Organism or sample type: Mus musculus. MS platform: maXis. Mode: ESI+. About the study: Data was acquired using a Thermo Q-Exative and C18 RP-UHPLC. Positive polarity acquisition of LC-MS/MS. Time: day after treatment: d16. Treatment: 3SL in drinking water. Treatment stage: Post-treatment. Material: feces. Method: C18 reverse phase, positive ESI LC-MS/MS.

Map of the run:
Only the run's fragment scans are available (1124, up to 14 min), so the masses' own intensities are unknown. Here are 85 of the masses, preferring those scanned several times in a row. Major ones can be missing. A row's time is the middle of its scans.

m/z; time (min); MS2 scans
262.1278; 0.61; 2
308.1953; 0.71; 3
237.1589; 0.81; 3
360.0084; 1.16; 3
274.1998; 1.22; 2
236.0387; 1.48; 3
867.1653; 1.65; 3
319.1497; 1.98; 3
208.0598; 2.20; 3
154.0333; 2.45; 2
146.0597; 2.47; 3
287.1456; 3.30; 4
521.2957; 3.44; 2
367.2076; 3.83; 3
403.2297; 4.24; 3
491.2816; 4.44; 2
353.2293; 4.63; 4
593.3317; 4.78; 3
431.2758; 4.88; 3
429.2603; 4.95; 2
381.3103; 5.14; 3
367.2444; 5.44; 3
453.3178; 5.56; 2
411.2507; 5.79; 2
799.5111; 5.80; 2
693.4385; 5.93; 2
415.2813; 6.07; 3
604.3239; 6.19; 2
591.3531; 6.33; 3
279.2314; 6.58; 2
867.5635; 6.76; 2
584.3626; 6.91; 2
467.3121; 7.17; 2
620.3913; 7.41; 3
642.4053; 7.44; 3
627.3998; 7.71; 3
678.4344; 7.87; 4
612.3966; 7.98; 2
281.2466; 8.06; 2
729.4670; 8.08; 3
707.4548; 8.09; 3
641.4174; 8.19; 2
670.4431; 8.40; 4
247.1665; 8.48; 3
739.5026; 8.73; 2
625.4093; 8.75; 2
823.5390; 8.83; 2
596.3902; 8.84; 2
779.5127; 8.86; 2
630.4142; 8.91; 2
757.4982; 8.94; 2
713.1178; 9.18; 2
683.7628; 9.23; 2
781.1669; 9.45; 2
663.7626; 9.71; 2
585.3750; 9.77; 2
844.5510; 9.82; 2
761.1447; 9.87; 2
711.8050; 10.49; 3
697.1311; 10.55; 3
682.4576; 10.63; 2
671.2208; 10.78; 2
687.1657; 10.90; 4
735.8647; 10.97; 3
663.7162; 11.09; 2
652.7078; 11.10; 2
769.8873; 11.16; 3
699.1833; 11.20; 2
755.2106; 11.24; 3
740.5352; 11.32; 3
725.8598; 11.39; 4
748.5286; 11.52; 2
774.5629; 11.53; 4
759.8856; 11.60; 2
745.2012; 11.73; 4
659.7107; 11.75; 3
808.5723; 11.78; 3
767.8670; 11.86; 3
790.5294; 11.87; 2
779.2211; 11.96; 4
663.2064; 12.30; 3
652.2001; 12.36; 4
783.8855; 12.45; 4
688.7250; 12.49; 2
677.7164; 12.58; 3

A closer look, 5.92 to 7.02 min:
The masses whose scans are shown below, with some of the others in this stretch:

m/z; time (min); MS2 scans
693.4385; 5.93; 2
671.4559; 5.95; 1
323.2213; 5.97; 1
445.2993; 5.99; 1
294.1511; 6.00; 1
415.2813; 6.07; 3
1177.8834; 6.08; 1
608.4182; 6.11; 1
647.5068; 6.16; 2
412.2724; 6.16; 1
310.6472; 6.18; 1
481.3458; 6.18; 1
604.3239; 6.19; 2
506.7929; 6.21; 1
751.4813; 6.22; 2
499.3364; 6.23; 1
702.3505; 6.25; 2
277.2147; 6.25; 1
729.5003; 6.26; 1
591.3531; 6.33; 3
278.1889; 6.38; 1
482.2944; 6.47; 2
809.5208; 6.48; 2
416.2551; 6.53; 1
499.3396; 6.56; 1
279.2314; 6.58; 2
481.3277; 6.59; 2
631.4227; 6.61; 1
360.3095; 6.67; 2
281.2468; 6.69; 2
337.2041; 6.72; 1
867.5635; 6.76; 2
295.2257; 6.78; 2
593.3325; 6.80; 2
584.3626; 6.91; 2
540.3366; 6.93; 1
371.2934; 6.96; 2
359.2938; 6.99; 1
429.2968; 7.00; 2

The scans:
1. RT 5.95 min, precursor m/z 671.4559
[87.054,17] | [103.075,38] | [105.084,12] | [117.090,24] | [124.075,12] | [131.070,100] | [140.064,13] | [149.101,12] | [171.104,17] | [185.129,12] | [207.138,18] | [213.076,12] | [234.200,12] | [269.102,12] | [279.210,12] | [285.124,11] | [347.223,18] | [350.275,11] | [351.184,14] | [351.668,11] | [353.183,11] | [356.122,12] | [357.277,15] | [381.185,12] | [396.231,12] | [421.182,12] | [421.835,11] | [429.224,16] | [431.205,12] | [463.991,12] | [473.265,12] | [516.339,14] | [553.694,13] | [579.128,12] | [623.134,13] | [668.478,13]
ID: Ion formula probably C33H67O13+. This scan alone may not settle the call. Some main peaks are unassigned, so the spectrum may be mixed.

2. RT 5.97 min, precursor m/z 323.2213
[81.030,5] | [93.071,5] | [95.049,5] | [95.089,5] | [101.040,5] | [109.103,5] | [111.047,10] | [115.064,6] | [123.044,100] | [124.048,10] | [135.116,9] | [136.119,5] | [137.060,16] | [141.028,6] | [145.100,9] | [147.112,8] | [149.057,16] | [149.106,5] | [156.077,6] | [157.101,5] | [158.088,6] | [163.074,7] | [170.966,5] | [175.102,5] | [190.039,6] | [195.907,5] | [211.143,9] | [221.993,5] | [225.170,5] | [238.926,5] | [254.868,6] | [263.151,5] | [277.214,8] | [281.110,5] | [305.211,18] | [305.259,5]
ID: Ion formula C19H31O4+; adduct and structure open.
Annotated peaks:
  93.071 C7H9+
  95.049 C6H7O+
  123.044 C7H7O2+
  135.116 C10H15+
  137.060 C8H9O2+
  145.100 C11H13+
  157.101 C12H13+
  277.214 C18H29O2+ (loss of CH2O2)
  305.211 C19H29O3+ (loss of H2O)

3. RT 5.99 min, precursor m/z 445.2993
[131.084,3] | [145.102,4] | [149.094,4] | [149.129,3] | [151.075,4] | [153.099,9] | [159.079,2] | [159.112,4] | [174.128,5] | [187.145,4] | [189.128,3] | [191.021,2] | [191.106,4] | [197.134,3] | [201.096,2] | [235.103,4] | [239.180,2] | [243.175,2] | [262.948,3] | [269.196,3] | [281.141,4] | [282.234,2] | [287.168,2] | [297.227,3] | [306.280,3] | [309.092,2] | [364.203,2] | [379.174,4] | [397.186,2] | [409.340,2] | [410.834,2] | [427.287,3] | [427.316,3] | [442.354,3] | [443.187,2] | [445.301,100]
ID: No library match. Formula: undetermined. Losses from the precursor: H2O to 427.287. Fragments with one fitting formula: 174.128 C12H16N+, 145.102 C11H13+.

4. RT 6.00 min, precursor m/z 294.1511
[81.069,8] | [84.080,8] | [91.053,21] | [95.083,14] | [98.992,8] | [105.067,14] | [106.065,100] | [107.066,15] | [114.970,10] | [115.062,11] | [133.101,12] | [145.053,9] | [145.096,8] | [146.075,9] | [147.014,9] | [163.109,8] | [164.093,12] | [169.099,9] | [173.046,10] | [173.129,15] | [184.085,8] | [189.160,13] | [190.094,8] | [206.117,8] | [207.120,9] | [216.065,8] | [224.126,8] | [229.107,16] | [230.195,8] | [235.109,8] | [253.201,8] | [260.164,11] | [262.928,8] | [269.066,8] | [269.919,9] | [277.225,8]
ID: Ion formula probably C16H24NO2S+.
Annotated peaks:
  81.069 C6H9+
  84.080 C5H10N+
  91.053 C7H7+
  106.065 C7H8N+
  133.101 C10H13+
  206.117 C12H16NO2+ (loss of C4H8S)
  207.120 C13H19S+ (loss of C3H5NO2)
  260.164 C16H22NO2+ (loss of H2S)

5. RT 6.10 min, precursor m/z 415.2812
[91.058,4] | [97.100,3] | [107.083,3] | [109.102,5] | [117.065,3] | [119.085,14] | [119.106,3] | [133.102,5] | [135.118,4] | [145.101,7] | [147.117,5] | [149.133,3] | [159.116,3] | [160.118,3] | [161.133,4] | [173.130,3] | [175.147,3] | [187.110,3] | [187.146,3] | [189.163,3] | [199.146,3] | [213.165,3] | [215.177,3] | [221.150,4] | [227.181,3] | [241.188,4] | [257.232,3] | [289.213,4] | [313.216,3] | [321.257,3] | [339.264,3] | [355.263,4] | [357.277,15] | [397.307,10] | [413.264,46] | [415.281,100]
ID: Ion formula probably C24H40NaO4+.

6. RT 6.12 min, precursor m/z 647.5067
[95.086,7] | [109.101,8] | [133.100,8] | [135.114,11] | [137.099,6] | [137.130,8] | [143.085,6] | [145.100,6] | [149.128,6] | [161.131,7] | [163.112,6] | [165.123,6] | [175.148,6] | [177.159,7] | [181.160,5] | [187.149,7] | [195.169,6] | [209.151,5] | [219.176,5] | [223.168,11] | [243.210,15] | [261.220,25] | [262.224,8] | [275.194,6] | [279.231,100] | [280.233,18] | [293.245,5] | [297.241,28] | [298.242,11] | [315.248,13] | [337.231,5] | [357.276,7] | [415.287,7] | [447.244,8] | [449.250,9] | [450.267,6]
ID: Ion formula probably C36H71O9+.
Annotated peaks:
  95.086 C7H11+
  109.101 C8H13+
  143.085 C11H11+
  145.100 C11H13+
  163.112 C11H15O+
  175.148 C13H19+
  223.168 C14H23O2+
  243.210 C18H27+
  261.220 C18H29O+
  279.231 C18H31O2+
  293.245 C19H33O2+
  297.241 C18H33O3+
Chance of each structure for C36H70O9 [M+H]+:
  O=C(O)CCCCCCCC(O)C(O)CCCCCCCCOC(=O)CCCCCCCC(O)C(O)CCCCCCCCO: 0.16
  none of these: 0.84

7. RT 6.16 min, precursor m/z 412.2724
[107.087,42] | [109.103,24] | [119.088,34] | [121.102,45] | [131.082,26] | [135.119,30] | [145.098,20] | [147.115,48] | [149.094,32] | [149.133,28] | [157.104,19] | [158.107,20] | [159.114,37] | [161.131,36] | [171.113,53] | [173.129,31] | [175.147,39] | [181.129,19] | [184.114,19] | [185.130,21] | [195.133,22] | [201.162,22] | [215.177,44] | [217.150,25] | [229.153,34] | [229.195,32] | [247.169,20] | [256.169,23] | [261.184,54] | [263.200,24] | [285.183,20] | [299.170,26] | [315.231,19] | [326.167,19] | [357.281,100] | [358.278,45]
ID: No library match. Formula: undetermined. Fragments with one fitting formula: 149.133 C11H17+, 121.102 C9H13+.

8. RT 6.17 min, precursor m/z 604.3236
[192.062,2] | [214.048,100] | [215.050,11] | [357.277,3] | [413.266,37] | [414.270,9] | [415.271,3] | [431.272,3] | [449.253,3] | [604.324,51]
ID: Ion formula probably C34H47NNaO7+.
Annotated peaks:
  214.048 C10H9NNaO3+
  604.324 C34H47NNaO7+ (precursor)
Chance of each structure for C34H47NO7 [M+Na]+:
  CC(CCC(=O)O)C1CCC2C3C(O)CC4CC(OC(=O)CC5C(=O)Nc6ccccc65)CCC4(C)C3CC(O)C12C (in silico): 0.23
  none of these: 0.77

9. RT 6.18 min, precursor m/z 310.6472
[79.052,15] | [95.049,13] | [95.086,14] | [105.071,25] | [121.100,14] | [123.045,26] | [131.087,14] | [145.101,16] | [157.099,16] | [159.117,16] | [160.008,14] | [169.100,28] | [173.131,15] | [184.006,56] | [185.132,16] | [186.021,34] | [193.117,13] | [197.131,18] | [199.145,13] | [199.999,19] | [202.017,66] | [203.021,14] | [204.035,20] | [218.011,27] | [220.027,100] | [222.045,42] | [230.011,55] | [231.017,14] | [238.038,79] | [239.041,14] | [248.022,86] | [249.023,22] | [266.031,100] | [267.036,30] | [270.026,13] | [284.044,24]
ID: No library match. Formula: undetermined. Fragments with one fitting formula: 105.071 C8H9+, 95.086 C7H11+.

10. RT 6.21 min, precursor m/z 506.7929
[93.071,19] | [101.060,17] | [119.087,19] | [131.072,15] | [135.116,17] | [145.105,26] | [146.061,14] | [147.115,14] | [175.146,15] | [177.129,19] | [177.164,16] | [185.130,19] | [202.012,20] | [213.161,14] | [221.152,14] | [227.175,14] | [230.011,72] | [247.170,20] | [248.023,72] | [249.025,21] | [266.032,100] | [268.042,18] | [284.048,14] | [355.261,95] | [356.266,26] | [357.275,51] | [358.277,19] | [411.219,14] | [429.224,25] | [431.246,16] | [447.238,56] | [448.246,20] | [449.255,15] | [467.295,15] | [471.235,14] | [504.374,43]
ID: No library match. Formula: undetermined. Fragments with one fitting formula: 135.116 C10H15+, 101.060 C5H9O2+, 93.071 C7H9+.

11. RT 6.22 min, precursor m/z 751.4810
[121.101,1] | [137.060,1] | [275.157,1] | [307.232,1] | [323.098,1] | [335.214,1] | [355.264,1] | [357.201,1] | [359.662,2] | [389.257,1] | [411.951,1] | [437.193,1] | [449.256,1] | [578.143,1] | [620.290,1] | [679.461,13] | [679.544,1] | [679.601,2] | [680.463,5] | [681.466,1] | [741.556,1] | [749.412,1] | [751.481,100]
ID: Ion formula probably C36H72NaO14+. This ion alone may not settle the call.
Annotated peaks:
  121.101 C9H13+
  137.060 C8H9O2+
  323.098 C12H19O10+
  355.264 C24H35O2+
  751.481 C36H72NaO14+ (precursor)

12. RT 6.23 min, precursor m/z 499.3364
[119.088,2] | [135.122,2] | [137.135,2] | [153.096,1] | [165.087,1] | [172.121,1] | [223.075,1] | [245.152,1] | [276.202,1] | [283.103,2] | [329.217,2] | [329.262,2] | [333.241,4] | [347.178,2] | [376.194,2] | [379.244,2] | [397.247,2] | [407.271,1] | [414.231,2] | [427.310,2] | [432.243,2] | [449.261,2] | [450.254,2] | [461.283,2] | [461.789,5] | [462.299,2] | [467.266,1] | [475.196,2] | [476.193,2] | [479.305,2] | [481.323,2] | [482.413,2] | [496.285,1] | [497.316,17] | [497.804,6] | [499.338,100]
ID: Ion formula probably C24H52O8P+. The call may need more than this one scan.

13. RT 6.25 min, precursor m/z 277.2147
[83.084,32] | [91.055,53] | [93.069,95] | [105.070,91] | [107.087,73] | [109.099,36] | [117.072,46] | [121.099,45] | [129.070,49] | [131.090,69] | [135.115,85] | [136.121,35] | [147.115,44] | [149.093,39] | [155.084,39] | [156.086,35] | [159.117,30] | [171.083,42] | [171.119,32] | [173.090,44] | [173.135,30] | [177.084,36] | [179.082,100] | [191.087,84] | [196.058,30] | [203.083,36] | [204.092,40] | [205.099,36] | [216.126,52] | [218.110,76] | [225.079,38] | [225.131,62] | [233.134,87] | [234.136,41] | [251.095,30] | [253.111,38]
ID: Ion formula probably C18H29O2+. Some main peaks are unassigned, so the spectrum may be mixed.

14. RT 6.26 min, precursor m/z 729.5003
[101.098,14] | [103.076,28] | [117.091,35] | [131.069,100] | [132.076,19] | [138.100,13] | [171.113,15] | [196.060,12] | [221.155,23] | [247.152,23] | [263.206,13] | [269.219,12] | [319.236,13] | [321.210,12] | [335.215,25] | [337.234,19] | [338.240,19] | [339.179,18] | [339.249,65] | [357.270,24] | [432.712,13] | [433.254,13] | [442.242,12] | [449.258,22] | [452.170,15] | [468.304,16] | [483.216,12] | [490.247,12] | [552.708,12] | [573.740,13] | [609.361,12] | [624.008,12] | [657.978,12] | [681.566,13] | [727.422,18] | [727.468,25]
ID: Ion formula probably C36H73O14+. This scan alone may not settle the call. Some main peaks are unassigned, so the spectrum may be mixed.

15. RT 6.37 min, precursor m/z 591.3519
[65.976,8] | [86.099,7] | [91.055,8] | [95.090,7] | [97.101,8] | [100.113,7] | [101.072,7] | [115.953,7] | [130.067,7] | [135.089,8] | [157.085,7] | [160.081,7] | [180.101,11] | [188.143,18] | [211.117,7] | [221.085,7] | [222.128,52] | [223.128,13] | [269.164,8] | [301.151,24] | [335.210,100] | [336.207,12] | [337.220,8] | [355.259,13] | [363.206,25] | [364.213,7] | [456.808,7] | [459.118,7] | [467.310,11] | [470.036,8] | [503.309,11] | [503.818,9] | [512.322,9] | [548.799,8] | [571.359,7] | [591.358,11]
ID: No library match. Formula: undetermined. Fragments with one fitting formula: 97.101 C7H13+, 91.055 C7H7+.

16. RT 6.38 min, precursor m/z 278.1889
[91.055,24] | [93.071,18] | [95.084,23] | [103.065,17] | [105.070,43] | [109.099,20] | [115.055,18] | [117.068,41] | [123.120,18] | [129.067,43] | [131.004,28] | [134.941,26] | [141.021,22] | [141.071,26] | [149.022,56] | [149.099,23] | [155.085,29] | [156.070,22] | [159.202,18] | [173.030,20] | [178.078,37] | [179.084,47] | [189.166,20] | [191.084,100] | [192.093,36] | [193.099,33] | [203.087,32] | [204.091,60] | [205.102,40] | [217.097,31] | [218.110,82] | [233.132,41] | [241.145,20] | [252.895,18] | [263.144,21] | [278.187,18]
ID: Ion formula C20H24N+; adduct and structure open. Some main peaks are unassigned, so the spectrum may be mixed.

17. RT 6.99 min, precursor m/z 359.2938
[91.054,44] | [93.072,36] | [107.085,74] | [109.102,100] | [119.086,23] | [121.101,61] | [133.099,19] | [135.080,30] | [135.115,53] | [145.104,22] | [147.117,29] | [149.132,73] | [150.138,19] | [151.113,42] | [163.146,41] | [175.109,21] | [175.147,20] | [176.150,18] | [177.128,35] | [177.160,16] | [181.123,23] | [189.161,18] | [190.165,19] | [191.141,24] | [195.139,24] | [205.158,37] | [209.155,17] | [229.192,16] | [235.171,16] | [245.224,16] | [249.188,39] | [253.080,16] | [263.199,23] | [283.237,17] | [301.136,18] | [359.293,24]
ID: Ion formula C24H39O2+; adduct and structure open.
Annotated peaks:
  91.054 C7H7+
  107.085 C8H11+
  109.102 C8H13+
  119.086 C9H11+
  121.101 C9H13+
  135.080 C9H11O+
  147.117 C11H15+
  149.132 C11H17+
  175.147 C13H19+
  177.128 C12H17O+
  181.123 C11H17O2+
  205.158 C14H21O+
  209.155 C13H21O2+
  245.224 C18H29+
  263.199 C17H27O2+ (loss of C7H12)
  359.293 C24H39O2+ (precursor)

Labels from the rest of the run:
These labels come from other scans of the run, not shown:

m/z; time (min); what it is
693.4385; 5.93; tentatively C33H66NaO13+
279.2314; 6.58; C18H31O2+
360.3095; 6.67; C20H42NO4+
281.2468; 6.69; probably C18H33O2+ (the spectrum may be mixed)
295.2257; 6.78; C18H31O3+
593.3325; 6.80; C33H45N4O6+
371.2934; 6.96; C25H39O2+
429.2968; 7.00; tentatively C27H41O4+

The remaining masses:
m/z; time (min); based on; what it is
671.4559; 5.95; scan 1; tentatively C33H67O13+ (the spectrum may be mixed)
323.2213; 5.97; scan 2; C19H31O4+
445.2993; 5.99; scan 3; not assigned
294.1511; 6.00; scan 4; tentatively C16H24NO2S+
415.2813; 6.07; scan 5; tentatively C24H40NaO4+
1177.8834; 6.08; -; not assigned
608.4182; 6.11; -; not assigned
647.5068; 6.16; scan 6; tentatively C36H71O9+
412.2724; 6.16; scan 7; not assigned
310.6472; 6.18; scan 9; not assigned
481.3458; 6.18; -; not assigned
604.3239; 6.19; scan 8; tentatively C34H47NNaO7+
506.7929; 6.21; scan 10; not assigned
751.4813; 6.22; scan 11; tentatively C36H72NaO14+
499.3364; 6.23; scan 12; tentatively C24H52O8P+
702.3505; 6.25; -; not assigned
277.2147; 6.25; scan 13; tentatively C18H29O2+ (the spectrum may be mixed)
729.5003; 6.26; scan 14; tentatively C36H73O14+ (the spectrum may be mixed)
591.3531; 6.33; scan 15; not assigned
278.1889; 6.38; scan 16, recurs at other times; probably C20H24N+ (the spectrum may be mixed) (perhaps background, or a peak's tail)
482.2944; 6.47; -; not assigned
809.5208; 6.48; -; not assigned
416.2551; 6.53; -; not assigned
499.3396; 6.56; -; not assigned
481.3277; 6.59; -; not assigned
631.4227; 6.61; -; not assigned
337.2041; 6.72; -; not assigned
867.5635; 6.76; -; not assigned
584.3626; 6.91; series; likely a PEG-type polymer or detergent, one of a series with steps of C2H4O
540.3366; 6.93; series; likely a PEG-type polymer or detergent, one of a series with steps of C2H4O
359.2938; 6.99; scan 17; C24H39O2+